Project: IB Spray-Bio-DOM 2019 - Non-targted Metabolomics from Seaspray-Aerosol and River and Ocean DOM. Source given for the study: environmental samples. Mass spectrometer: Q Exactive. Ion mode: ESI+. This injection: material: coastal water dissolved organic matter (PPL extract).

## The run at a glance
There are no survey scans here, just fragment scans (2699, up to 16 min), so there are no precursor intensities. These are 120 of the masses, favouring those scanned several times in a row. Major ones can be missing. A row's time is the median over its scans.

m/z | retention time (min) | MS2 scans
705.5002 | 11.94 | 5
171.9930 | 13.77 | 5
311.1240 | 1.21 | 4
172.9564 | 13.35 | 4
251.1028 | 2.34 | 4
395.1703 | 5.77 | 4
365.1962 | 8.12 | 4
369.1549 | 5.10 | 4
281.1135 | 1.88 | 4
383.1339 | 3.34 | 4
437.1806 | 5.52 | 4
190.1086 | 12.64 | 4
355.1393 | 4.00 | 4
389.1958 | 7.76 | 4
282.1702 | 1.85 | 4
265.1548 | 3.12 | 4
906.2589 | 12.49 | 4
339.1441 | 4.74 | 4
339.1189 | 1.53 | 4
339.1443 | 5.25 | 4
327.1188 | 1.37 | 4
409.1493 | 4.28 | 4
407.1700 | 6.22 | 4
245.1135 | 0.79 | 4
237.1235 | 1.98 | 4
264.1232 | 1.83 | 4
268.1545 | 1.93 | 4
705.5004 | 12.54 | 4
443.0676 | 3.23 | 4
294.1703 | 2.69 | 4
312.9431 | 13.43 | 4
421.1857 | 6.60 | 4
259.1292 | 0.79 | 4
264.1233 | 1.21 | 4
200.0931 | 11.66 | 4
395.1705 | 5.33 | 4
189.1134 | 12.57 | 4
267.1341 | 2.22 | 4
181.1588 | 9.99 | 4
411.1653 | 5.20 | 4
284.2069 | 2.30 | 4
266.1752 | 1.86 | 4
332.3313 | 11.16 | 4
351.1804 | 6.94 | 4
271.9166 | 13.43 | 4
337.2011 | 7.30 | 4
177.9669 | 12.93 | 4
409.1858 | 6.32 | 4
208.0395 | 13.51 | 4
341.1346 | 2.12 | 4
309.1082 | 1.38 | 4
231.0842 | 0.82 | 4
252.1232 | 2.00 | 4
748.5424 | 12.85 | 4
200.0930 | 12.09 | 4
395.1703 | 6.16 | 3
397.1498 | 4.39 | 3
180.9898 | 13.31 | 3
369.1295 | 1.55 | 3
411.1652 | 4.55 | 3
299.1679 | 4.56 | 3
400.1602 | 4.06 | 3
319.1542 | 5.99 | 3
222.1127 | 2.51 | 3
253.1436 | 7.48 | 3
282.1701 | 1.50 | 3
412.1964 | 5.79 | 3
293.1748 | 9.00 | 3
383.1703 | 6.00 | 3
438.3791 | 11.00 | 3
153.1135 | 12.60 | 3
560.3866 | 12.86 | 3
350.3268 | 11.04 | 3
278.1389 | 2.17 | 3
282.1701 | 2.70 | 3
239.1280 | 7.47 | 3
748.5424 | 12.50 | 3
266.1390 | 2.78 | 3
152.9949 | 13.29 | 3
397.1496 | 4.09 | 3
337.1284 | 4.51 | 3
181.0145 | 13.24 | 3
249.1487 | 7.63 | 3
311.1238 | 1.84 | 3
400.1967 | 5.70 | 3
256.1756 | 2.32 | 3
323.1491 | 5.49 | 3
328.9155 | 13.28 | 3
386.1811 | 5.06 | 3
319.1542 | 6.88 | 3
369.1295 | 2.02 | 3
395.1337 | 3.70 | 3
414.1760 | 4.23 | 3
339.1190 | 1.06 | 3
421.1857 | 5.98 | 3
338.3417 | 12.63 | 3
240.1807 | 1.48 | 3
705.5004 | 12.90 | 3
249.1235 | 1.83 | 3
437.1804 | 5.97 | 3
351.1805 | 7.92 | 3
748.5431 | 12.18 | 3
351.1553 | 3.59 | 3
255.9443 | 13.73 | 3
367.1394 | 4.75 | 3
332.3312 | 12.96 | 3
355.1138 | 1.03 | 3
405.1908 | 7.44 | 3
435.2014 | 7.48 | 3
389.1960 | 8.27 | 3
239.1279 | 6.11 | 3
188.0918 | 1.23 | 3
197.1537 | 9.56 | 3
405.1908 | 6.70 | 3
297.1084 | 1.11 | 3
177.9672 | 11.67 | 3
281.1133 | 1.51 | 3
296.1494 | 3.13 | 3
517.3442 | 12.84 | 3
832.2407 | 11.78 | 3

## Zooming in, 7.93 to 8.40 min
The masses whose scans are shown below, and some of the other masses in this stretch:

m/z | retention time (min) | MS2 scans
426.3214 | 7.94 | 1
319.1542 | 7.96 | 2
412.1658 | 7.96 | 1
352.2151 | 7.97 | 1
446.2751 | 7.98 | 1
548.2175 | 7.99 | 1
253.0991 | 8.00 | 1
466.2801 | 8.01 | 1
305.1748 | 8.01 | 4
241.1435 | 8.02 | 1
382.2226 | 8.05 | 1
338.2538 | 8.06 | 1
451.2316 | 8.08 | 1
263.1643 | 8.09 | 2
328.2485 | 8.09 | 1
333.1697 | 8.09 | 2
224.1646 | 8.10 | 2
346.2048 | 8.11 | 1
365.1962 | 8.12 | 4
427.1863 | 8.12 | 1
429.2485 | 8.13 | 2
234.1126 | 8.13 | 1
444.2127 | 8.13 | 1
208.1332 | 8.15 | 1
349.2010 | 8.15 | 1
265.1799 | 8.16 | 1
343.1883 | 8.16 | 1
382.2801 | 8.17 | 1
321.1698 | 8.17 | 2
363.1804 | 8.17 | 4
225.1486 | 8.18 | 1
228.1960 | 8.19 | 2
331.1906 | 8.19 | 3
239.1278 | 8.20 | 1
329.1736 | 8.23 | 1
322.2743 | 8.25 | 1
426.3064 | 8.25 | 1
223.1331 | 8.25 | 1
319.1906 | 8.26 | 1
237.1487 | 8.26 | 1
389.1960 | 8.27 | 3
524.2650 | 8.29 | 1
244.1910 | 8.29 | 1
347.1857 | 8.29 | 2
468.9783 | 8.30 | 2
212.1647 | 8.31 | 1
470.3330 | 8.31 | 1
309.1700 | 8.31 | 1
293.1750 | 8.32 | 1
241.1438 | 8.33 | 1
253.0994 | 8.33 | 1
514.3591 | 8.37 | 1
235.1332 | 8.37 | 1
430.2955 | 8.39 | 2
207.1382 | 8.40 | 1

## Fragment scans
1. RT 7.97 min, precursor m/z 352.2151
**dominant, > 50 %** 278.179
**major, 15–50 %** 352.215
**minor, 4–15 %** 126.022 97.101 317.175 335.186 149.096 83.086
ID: Fragments with one fitting formula: 149.096 C10H13O+, 97.101 C7H13+. Tentative formulas, best first: C16H34NO5S+, score 0.34.

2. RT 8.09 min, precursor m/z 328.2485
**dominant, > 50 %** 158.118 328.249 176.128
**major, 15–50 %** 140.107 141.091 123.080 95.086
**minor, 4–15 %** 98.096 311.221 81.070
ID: [M+H]+ of C18H33NO4; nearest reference CC(C)CC1NC(=O)CCCCCCCC(C)OC(=O)CC1O, or a close isomer.
Peak assignments:
  m/z 328.249 C18H34NO4+ precursor
  m/z 176.128 C8H18NO3+
  m/z 158.118 C8H16NO2+
  m/z 140.107 C8H14NO+
  m/z 123.080 C8H11O+

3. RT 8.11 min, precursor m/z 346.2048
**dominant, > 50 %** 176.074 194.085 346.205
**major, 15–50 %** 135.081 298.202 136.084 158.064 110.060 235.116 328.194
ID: Ion formula probably C17H32NO4S+.
Peak assignments:
  m/z 346.205 C17H32NO4S+ precursor
  m/z 328.194 C17H30NO3S+
  m/z 298.202 C16H28NO4+
  m/z 235.116 C14H19OS+
  m/z 194.085 C7H16NO3S+
  m/z 176.074 C7H14NO2S+
  m/z 158.064 C7H12NOS+
  m/z 135.081 C9H11O+
  m/z 110.060 C6H8NO+

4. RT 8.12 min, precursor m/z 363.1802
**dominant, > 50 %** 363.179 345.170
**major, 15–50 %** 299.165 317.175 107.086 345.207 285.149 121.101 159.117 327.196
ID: Ion C20H27O6+, likely [M+H]+ of C20H26O6; structure open.
Peak assignments:
  m/z 363.179 C20H27O6+ precursor
  m/z 345.170 C20H25O5+
  m/z 317.175 C19H25O4+
  m/z 299.165 C19H23O3+
  m/z 285.149 C18H21O3+
  m/z 159.117 C12H15+
  m/z 121.101 C9H13+
  m/z 107.086 C8H11+

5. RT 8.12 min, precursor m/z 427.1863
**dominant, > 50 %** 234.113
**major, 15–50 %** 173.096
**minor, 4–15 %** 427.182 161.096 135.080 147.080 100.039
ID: [M+H]+ of C23H26N2O6; best candidate, uncertain: CC(C)(c1ccc(OCC2CNC(=O)O2)cc1)c1ccc(OCC2CNC(=O)O2)cc1.
Chance of each structure for C23H26N2O6 [M+H]+:
  CC(C)(c1ccc(OCC2CNC(=O)O2)cc1)c1ccc(OCC2CNC(=O)O2)cc1 56%
  none of these 44%
Peak assignments:
  m/z 427.182 C23H27N2O6+ precursor
  m/z 234.113 C13H16NO3+
  m/z 173.096 C12H13O+
  m/z 161.096 C11H13O+
  m/z 147.080 C10H11O+
  m/z 135.080 C9H11O+
  m/z 100.039 C4H6NO2+

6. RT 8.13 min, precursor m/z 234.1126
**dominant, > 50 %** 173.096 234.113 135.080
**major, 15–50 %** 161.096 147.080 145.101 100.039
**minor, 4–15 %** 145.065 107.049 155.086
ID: Level 3: related to the [M+H]+ ion of Metaxalone, Cc1cc(C)cc(OCC2CNC(=O)O2)c1, with +C (+12.0000 Da). So [M+H]+ of C13H15NO3. The formula is firmer than the structure.
Peak assignments:
  m/z 234.113 C13H16NO3+ precursor
  m/z 173.096 C12H13O+
  m/z 161.096 C11H13O+
  m/z 155.086 C12H11+
  m/z 147.080 C10H11O+
  m/z 145.065 C10H9O+
  m/z 135.080 C9H11O+
  m/z 107.049 C7H7O+
  m/z 100.039 C4H6NO2+

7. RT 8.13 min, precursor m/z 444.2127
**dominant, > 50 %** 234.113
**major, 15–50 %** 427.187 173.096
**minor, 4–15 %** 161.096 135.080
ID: Elutes with scan 5, and the two masses fit one molecule, C23H26N2O6, as [M+H]+ there and [M+NH4]+ here. So this ion is probably C23H30N3O6+.
Peak assignments:
  m/z 427.187 C23H27N2O6+
  m/z 234.113 C13H16NO3+
  m/z 173.096 C12H13O+
  m/z 161.096 C11H13O+
  m/z 135.080 C9H11O+

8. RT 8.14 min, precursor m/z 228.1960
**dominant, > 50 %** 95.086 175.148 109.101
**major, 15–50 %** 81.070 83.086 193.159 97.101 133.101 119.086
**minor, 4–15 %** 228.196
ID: The ion is C13H26NO2+. Class: Fatty Acyls.
Peak assignments:
  m/z 228.196 C13H26NO2+ precursor
  m/z 193.159 C13H21O+
  m/z 175.148 C13H19+
  m/z 133.101 C10H13+
  m/z 119.086 C9H11+
  m/z 109.101 C8H13+
  m/z 97.101 C7H13+
  m/z 95.086 C7H11+
  m/z 83.086 C6H11+
  m/z 81.070 C6H9+

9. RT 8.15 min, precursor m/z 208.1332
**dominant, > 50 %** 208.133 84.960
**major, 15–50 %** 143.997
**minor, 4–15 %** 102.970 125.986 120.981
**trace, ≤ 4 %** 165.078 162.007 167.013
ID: Ion formula probably C12H18NO2+.

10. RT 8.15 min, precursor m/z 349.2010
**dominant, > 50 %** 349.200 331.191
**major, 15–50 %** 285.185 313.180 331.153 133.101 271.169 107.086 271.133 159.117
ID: The ion is C20H29O5+.
Peak assignments:
  m/z 349.200 C20H29O5+ precursor
  m/z 331.191 C20H27O4+
  m/z 313.180 C20H25O3+
  m/z 285.185 C19H25O2+
  m/z 271.169 C18H23O2+
  m/z 271.133 C17H19O3+
  m/z 159.117 C12H15+
  m/z 133.101 C10H13+
  m/z 107.086 C8H11+

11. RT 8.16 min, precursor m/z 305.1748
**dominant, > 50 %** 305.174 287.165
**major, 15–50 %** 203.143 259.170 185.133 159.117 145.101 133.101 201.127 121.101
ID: The ion is C18H25O4+.
Peak assignments:
  m/z 305.174 C18H25O4+ precursor
  m/z 287.165 C18H23O3+
  m/z 259.170 C17H23O2+
  m/z 203.143 C14H19O+
  m/z 201.127 C14H17O+
  m/z 185.133 C14H17+
  m/z 159.117 C12H15+
  m/z 133.101 C10H13+
  m/z 121.101 C9H13+

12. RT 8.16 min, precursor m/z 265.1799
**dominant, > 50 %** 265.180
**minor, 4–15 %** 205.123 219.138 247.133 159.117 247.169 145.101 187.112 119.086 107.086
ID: The ion is C16H25O3+.
Peak assignments:
  m/z 265.180 C16H25O3+ precursor
  m/z 247.169 C16H23O2+
  m/z 219.138 C14H19O2+
  m/z 205.123 C13H17O2+
  m/z 187.112 C13H15O+
  m/z 159.117 C12H15+
  m/z 119.086 C9H11+
  m/z 107.086 C8H11+

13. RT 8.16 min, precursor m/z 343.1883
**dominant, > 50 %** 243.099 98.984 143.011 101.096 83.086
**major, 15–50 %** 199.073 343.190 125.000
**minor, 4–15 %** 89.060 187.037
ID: [M+H]+ of C14H31O7P; best candidate, uncertain: bis(2-butoxyethyl) 2-hydroxyethyl phosphate, CCCCOCCOP(=O)(OCCO)OCCOCCCC. Class: Organic phosphoric acids and derivatives.
Chance of each structure for C14H31O7P [M+H]+:
  bis(2-butoxyethyl) 2-hydroxyethyl phosphate, CCCCOCCOP(=O)(OCCO)OCCOCCCC 62%
  CCCCOCCOCCOP(=O)(O)OCCOCCCC (in silico) 5%
  none of these 33%
Peak assignments:
  m/z 343.190 C14H32O7P+ precursor
  m/z 243.099 C8H20O6P+
  m/z 199.073 C6H16O5P+
  m/z 187.037 C4H12O6P+
  m/z 143.011 C2H8O5P+
  m/z 125.000 C2H6O4P+
  m/z 101.096 C6H13O+
  m/z 98.984 H4O4P+
  m/z 89.060 C4H9O2+
  m/z 83.086 C6H11+

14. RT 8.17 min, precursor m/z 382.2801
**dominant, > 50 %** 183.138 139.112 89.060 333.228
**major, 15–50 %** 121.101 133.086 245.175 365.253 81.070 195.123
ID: Ion C18H40NO7+, likely [M+NH4]+ of C18H36O7; structure open. Class: Fatty Acyls.
Peak assignments:
  m/z 365.253 C18H37O7+
  m/z 333.228 C17H33O6+
  m/z 195.123 C8H19O5+
  m/z 183.138 C11H19O2+
  m/z 139.112 C9H15O+
  m/z 133.086 C6H13O3+
  m/z 121.101 C9H13+
  m/z 89.060 C4H9O2+
  m/z 81.070 C6H9+

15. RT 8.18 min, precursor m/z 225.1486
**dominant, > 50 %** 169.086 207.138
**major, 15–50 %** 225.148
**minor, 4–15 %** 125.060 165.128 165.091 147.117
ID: Ion C13H21O3+, likely [M+H]+ of C13H20O3; structure open.
Peak assignments:
  m/z 225.148 C13H21O3+ precursor
  m/z 207.138 C13H19O2+
  m/z 169.086 C9H13O3+
  m/z 165.128 C11H17O+
  m/z 165.091 C10H13O2+
  m/z 147.117 C11H15+
  m/z 125.060 C7H9O2+

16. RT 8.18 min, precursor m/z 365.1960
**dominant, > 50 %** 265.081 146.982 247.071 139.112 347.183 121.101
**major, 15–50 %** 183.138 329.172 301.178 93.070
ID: The ion is C20H29O6+.
Chance of each structure for C20H28O6 [M+H]+:
  CC1C(=O)C23CC1CCC2C12COC(O)C1C(C)(C)C(O)CC2OC3=O 12%
  CC1CC2OC(=O)C3(C)C(=O)CCC(C)(C23)C12CCC1(COC(O)C1)O2 9%
  CC1CC2OC(=O)C3(C)CCCC(C)(C23)C12CCC1(COC(=O)C1O)O2 4%
  none of these 75%
Peak assignments:
  m/z 183.138 C11H19O2+
  m/z 139.112 C9H15O+
  m/z 121.101 C9H13+
  m/z 93.070 C7H9+

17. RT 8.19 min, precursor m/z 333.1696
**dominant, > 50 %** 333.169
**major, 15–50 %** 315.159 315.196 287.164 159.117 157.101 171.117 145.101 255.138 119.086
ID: The ion is C19H25O5+.
Peak assignments:
  m/z 333.169 C19H25O5+ precursor
  m/z 315.159 C19H23O4+
  m/z 287.164 C18H23O3+
  m/z 255.138 C17H19O2+
  m/z 171.117 C13H15+
  m/z 159.117 C12H15+
  m/z 157.101 C12H13+
  m/z 119.086 C9H11+

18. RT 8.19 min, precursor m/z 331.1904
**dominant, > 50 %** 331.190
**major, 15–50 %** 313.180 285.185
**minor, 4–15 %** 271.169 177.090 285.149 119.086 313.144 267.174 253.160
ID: The ion is C20H27O4+.
Peak assignments:
  m/z 331.190 C20H27O4+ precursor
  m/z 313.180 C20H25O3+
  m/z 285.185 C19H25O2+
  m/z 285.149 C18H21O3+
  m/z 271.169 C18H23O2+
  m/z 267.174 C19H23O+
  m/z 119.086 C9H11+

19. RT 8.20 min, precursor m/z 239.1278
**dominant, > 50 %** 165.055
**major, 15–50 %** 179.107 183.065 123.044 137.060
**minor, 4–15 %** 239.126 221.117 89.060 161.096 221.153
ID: Ion C13H19O4+, likely [M+H]+ of C13H18O4; structure open.
Peak assignments:
  m/z 239.126 C13H19O4+ precursor
  m/z 221.117 C13H17O3+
  m/z 183.065 C9H11O4+
  m/z 179.107 C11H15O2+
  m/z 165.055 C9H9O3+
  m/z 161.096 C11H13O+
  m/z 137.060 C8H9O2+
  m/z 123.044 C7H7O2+
  m/z 89.060 C4H9O2+

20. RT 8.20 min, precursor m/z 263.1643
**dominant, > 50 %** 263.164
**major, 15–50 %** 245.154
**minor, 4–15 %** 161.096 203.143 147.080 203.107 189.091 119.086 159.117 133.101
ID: The ion is C16H23O3+.
Peak assignments:
  m/z 263.164 C16H23O3+ precursor
  m/z 245.154 C16H21O2+
  m/z 203.143 C14H19O+
  m/z 203.107 C13H15O2+
  m/z 189.091 C12H13O2+
  m/z 161.096 C11H13O+
  m/z 159.117 C12H15+
  m/z 147.080 C10H11O+
  m/z 133.101 C10H13+
  m/z 119.086 C9H11+

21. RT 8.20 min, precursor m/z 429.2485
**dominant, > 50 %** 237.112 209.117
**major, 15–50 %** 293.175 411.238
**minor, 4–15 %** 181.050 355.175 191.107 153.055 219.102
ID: The ion is C22H37O8+.
Peak assignments:
  m/z 411.238 C22H35O7+
  m/z 355.175 C18H27O7+
  m/z 293.175 C17H25O4+
  m/z 237.112 C13H17O4+
  m/z 219.102 C13H15O3+
  m/z 209.117 C12H17O3+
  m/z 191.107 C12H15O2+
  m/z 181.050 C9H9O4+
  m/z 153.055 C8H9O3+

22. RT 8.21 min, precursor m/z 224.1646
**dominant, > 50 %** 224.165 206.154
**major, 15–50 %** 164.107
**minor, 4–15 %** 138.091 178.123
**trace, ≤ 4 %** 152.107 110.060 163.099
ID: Ion C13H22NO2+, likely [M+H]+ of C13H21NO2; structure open.
Peak assignments:
  m/z 224.165 C13H22NO2+ precursor
  m/z 206.154 C13H20NO+
  m/z 178.123 C11H16NO+
  m/z 164.107 C10H14NO+
  m/z 152.107 C9H14NO+
  m/z 138.091 C8H12NO+
  m/z 110.060 C6H8NO+

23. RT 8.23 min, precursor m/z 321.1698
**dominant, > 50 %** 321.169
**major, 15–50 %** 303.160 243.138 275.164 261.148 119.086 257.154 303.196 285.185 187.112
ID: Ion C18H25O5+, likely [M+H]+ of C18H24O5; structure open.
Peak assignments:
  m/z 321.169 C18H25O5+ precursor
  m/z 303.160 C18H23O4+
  m/z 275.164 C17H23O3+
  m/z 261.148 C16H21O3+
  m/z 257.154 C17H21O2+
  m/z 243.138 C16H19O2+
  m/z 187.112 C13H15O+
  m/z 119.086 C9H11+

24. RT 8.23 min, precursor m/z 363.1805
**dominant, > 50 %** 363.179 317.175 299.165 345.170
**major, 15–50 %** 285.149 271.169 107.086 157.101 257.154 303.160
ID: Ion C20H27O6+, likely [M+H]+ of C20H26O6; structure open.
Peak assignments:
  m/z 363.179 C20H27O6+ precursor
  m/z 345.170 C20H25O5+
  m/z 317.175 C19H25O4+
  m/z 303.160 C18H23O4+
  m/z 299.165 C19H23O3+
  m/z 285.149 C18H21O3+
  m/z 271.169 C18H23O2+
  m/z 257.154 C17H21O2+
  m/z 157.101 C12H13+
  m/z 107.086 C8H11+

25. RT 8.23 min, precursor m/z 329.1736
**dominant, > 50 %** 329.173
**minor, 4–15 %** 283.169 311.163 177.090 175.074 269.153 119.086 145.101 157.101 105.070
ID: Precursor loses H2O to 311.163, CH2O2 to 283.169, C2H4O2 to 269.153. Fragments with one fitting formula: 157.101 C12H13+, 119.086 C9H11+, 105.070 C8H9+.

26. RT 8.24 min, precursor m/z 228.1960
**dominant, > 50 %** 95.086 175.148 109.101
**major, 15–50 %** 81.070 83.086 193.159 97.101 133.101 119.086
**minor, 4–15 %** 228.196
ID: The ion is C13H26NO2+. Class: Fatty Acyls.
Peak assignments:
  m/z 228.196 C13H26NO2+ precursor
  m/z 193.159 C13H21O+
  m/z 175.148 C13H19+
  m/z 133.101 C10H13+
  m/z 119.086 C9H11+
  m/z 109.101 C8H13+
  m/z 97.101 C7H13+
  m/z 95.086 C7H11+
  m/z 83.086 C6H11+
  m/z 81.070 C6H9+

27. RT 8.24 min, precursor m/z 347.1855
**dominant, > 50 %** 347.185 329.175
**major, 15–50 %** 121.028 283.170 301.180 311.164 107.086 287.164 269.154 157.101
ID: The ion is C20H27O5+.
Peak assignments:
  m/z 347.185 C20H27O5+ precursor
  m/z 329.175 C20H25O4+
  m/z 311.164 C20H23O3+
  m/z 301.180 C19H25O3+
  m/z 287.164 C18H23O3+
  m/z 283.170 C19H23O2+
  m/z 269.154 C18H21O2+
  m/z 157.101 C12H13+
  m/z 121.028 C7H5O2+
  m/z 107.086 C8H11+

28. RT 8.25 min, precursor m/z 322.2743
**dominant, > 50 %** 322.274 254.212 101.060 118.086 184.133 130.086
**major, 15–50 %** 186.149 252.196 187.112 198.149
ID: Ion C20H36NO2+, likely [M+H]+ of C20H35NO2; structure open.
Peak assignments:
  m/z 322.274 C20H36NO2+ precursor
  m/z 254.212 C15H28NO2+
  m/z 252.196 C15H26NO2+
  m/z 198.149 C11H20NO2+
  m/z 186.149 C10H20NO2+
  m/z 184.133 C10H18NO2+
  m/z 130.086 C6H12NO2+
  m/z 118.086 C5H12NO2+
  m/z 101.060 C5H9O2+

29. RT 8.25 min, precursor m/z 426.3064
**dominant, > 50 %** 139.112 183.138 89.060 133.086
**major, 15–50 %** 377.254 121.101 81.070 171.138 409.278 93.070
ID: Ion C20H44NO8+, likely [M+NH4]+ of C20H40O8; structure open.
Chance of each structure for C20H40O8 [M+NH4]+:
  COC(=O)CCCCCCCCOCCOCCOCCOCCOCCO (in silico) 13%
  none of these 87%
Peak assignments:
  m/z 377.254 C19H37O7+
  m/z 183.138 C11H19O2+
  m/z 171.138 C10H19O2+
  m/z 139.112 C9H15O+
  m/z 133.086 C6H13O3+
  m/z 121.101 C9H13+
  m/z 93.070 C7H9+
  m/z 89.060 C4H9O2+
  m/z 81.070 C6H9+

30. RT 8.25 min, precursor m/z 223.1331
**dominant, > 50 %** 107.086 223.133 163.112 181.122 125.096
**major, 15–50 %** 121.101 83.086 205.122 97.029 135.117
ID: The ion is C13H19O3+.
Peak assignments:
  m/z 223.133 C13H19O3+ precursor
  m/z 205.122 C13H17O2+
  m/z 181.122 C11H17O2+
  m/z 163.112 C11H15O+
  m/z 135.117 C10H15+
  m/z 125.096 C8H13O+
  m/z 121.101 C9H13+
  m/z 107.086 C8H11+
  m/z 97.029 C5H5O2+
  m/z 83.086 C6H11+

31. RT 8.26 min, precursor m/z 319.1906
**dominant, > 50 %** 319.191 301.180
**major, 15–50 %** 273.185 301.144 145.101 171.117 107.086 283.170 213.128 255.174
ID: The ion is C19H27O4+.
Peak assignments:
  m/z 319.191 C19H27O4+ precursor
  m/z 301.180 C19H25O3+
  m/z 283.170 C19H23O2+
  m/z 273.185 C18H25O2+
  m/z 255.174 C18H23O+
  m/z 213.128 C15H17O+
  m/z 171.117 C13H15+
  m/z 107.086 C8H11+

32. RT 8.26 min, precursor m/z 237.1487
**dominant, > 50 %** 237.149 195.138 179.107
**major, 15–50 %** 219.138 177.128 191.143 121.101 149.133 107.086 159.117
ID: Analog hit: Dihydroartemisinin | CC1CCC2C(C)C(O)OC3OC4(C)CCC1C32OO4 | [M+H-2H2O]+ | delta -12.0000 | -C. Ion formula C14H21O3+. The scaffold is a hypothesis.
Peak assignments:
  m/z 237.149 C14H21O3+ precursor
  m/z 219.138 C14H19O2+
  m/z 191.143 C13H19O+
  m/z 179.107 C11H15O2+
  m/z 177.128 C12H17O+
  m/z 159.117 C12H15+
  m/z 149.133 C11H17+
  m/z 121.101 C9H13+
  m/z 107.086 C8H11+

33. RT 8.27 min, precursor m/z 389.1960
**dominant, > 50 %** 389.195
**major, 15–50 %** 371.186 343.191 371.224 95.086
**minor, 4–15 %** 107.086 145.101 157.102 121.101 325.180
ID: The ion is C22H29O6+.
Peak assignments:
  m/z 389.195 C22H29O6+ precursor
  m/z 371.186 C22H27O5+
  m/z 343.191 C21H27O4+
  m/z 325.180 C21H25O3+
  m/z 157.102 C12H13+
  m/z 121.101 C9H13+
  m/z 107.086 C8H11+
  m/z 95.086 C7H11+

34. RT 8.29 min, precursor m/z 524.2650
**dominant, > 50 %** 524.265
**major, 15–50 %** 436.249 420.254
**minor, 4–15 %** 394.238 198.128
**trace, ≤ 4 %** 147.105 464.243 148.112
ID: Ion formula probably C30H38NO7+.
Peak assignments:
  m/z 524.265 C30H38NO7+ precursor
  m/z 464.243 C28H34NO5+
  m/z 436.249 C27H34NO4+
  m/z 420.254 C27H34NO3+
  m/z 394.238 C25H32NO3+
  m/z 198.128 C14H16N+
  m/z 148.112 C10H14N+

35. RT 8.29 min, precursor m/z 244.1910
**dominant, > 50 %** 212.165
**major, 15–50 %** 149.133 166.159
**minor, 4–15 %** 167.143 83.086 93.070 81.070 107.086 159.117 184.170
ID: Ion C13H26NO3+, likely [M+H]+ of C13H25NO3; structure open. Class: Fatty Acyls.
Peak assignments:
  m/z 212.165 C12H22NO2+
  m/z 184.170 C11H22NO+
  m/z 167.143 C11H19O+
  m/z 166.159 C11H20N+
  m/z 159.117 C12H15+
  m/z 149.133 C11H17+
  m/z 107.086 C8H11+
  m/z 93.070 C7H9+
  m/z 83.086 C6H11+
  m/z 81.070 C6H9+

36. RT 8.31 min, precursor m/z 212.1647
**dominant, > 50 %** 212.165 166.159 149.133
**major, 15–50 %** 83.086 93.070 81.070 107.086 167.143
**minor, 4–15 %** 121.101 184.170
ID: The ion is C12H22NO2+.
Peak assignments:
  m/z 212.165 C12H22NO2+ precursor
  m/z 184.170 C11H22NO+
  m/z 167.143 C11H19O+
  m/z 166.159 C11H20N+
  m/z 149.133 C11H17+
  m/z 121.101 C9H13+
  m/z 107.086 C8H11+
  m/z 93.070 C7H9+
  m/z 83.086 C6H11+
  m/z 81.070 C6H9+

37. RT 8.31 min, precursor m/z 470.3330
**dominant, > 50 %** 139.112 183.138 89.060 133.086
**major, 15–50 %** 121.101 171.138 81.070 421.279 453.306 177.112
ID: Ion C22H48NO9+, likely [M+NH4]+ of C22H44O9; structure open. Class: Fatty Acyls.
Peak assignments:
  m/z 453.306 C22H45O9+
  m/z 421.279 C21H41O8+
  m/z 183.138 C11H19O2+
  m/z 177.112 C8H17O4+
  m/z 171.138 C10H19O2+
  m/z 139.112 C9H15O+
  m/z 133.086 C6H13O3+
  m/z 121.101 C9H13+
  m/z 89.060 C4H9O2+
  m/z 81.070 C6H9+

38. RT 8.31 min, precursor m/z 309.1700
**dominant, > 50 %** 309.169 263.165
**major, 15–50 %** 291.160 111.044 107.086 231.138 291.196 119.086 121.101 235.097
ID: The ion is C17H25O5+.
Peak assignments:
  m/z 309.169 C17H25O5+ precursor
  m/z 291.160 C17H23O4+
  m/z 263.165 C16H23O3+
  m/z 235.097 C13H15O4+
  m/z 231.138 C15H19O2+
  m/z 121.101 C9H13+
  m/z 119.086 C9H11+
  m/z 111.044 C6H7O2+
  m/z 107.086 C8H11+

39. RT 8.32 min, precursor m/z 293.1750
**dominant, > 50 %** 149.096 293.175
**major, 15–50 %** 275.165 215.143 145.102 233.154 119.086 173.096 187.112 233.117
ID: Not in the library, but it fragments like parthenolide (C=C1C(=O)OC2C1CCC(C)=CCCC1(C)OC21) offset by +44.0262 = +C2H4O. Formula C17H24O4, [M+H]+. The formula is firmer than the structure.
Peak assignments:
  m/z 293.175 C17H25O4+ precursor
  m/z 275.165 C17H23O3+
  m/z 233.154 C15H21O2+
  m/z 233.117 C14H17O3+
  m/z 215.143 C15H19O+
  m/z 187.112 C13H15O+
  m/z 173.096 C12H13O+
  m/z 149.096 C10H13O+
  m/z 119.086 C9H11+

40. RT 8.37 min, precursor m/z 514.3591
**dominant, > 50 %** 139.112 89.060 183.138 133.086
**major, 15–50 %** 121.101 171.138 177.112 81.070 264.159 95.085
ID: Ion C24H52NO10+, likely [M+NH4]+ of C24H48O10; structure open. Class: Fatty Acyls.
Chance of each structure for C24H48O10 [M+NH4]+:
  COC(=O)CCCCCCCCOCCOCCOCCOCCOCCOCCOCCO (in silico) 10%
  none of these 90%
Peak assignments:
  m/z 264.159 C15H22NO3+
  m/z 183.138 C11H19O2+
  m/z 177.112 C8H17O4+
  m/z 171.138 C10H19O2+
  m/z 139.112 C9H15O+
  m/z 133.086 C6H13O3+
  m/z 121.101 C9H13+
  m/z 95.085 C7H11+
  m/z 89.060 C4H9O2+
  m/z 81.070 C6H9+

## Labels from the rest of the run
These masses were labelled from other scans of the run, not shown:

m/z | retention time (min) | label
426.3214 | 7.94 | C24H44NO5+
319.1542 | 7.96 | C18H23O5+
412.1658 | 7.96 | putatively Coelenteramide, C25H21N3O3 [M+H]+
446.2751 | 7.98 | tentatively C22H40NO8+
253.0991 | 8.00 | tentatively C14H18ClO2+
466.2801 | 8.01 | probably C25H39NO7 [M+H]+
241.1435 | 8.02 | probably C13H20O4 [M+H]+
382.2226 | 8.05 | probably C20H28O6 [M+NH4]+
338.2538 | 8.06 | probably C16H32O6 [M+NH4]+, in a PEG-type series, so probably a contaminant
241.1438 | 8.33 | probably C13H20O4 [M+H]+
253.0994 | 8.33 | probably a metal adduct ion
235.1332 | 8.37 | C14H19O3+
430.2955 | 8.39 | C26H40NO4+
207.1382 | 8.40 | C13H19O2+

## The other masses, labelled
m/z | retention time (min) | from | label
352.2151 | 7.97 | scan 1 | unassigned
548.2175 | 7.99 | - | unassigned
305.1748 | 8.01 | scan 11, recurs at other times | C18H25O4+ (perhaps background, or a peak's tail)
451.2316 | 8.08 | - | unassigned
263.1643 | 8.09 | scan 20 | C16H23O3+
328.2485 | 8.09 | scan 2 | tentatively CC(C)CC1NC(=O)CCCCCCCC(C)OC(=O)CC1O or an isomer, C18H33NO4 [M+H]+
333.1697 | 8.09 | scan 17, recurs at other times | C19H25O5+ (perhaps background, or a peak's tail)
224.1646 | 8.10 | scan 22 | probably C13H21NO2 [M+H]+
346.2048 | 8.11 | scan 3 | tentatively C17H32NO4S+
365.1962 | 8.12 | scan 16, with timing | probably [M+H]+ of the molecule that gives 382.2226 (C20H28O6)
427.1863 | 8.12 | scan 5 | tentatively CC(C)(c1ccc(OCC2CNC(=O)O2)cc1)c1ccc(OCC2CNC(=O)O2)cc1, C23H26N2O6 [M+H]+, usually a lab contaminant
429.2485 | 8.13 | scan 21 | C22H37O8+
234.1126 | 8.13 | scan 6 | probably C13H15NO3 [M+H]+
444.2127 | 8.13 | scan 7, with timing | probably [M+NH4]+ of the molecule that gives 427.1863 (C23H26N2O6), usually a lab contaminant
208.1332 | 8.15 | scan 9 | tentatively C12H18NO2+
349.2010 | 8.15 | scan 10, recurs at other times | C20H29O5+ (perhaps background, or a peak's tail)
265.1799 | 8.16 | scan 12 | C16H25O3+
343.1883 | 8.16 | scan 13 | tentatively bis(2-butoxyethyl) 2-hydroxyethyl phosphate, C14H31O7P [M+H]+, usually a lab contaminant
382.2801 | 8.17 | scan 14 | probably C18H36O7 [M+NH4]+, in a PEG-type series, so probably a contaminant
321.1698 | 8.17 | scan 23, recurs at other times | probably C18H24O5 [M+H]+ (perhaps background, or a peak's tail)
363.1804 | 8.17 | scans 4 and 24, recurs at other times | probably C20H26O6 [M+H]+ (perhaps background, or a peak's tail)
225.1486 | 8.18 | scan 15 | probably C13H20O3 [M+H]+
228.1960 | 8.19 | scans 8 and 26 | C13H26NO2+
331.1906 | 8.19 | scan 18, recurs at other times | C20H27O4+ (perhaps background, or a peak's tail)
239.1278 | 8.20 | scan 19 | probably C13H18O4 [M+H]+
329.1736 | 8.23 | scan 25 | unassigned
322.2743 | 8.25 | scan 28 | probably C20H35NO2 [M+H]+
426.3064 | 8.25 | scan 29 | probably C20H40O8 [M+NH4]+, in a PEG-type series, so probably a contaminant
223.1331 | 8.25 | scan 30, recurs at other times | C13H19O3+ (perhaps background, or a peak's tail)
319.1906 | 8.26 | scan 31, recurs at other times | C19H27O4+ (perhaps background, or a peak's tail)
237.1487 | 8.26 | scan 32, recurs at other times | C14H21O3+ (perhaps background, or a peak's tail)
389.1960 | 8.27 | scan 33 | C22H29O6+
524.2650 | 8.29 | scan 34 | tentatively C30H38NO7+
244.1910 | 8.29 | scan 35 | probably C13H25NO3 [M+H]+
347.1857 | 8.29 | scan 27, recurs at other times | C20H27O5+ (perhaps background, or a peak's tail)
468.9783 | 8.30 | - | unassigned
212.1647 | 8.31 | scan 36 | C12H22NO2+
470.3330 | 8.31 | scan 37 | probably C22H44O9 [M+NH4]+, in a PEG-type series, so probably a contaminant
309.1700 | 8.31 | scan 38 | C17H25O5+
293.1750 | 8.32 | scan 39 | probably C17H24O4 [M+H]+
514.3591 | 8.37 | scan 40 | probably C24H48O10 [M+NH4]+, in a PEG-type series, so probably a contaminant

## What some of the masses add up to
- At 8.05 min, 2 masses probably come from one molecule, C20H28O6: 382.2226 [M+NH4]+ and 365.1962 [M+H]+.
- At 8.12 min, 2 masses probably come from one molecule, tentatively CC(C)(c1ccc(OCC2CNC(=O)O2)cc1)c1ccc(OCC2CNC(=O)O2)cc1 (C23H26N2O6), usually a lab contaminant: 427.1863 [M+H]+ and 444.2127 [M+NH4]+.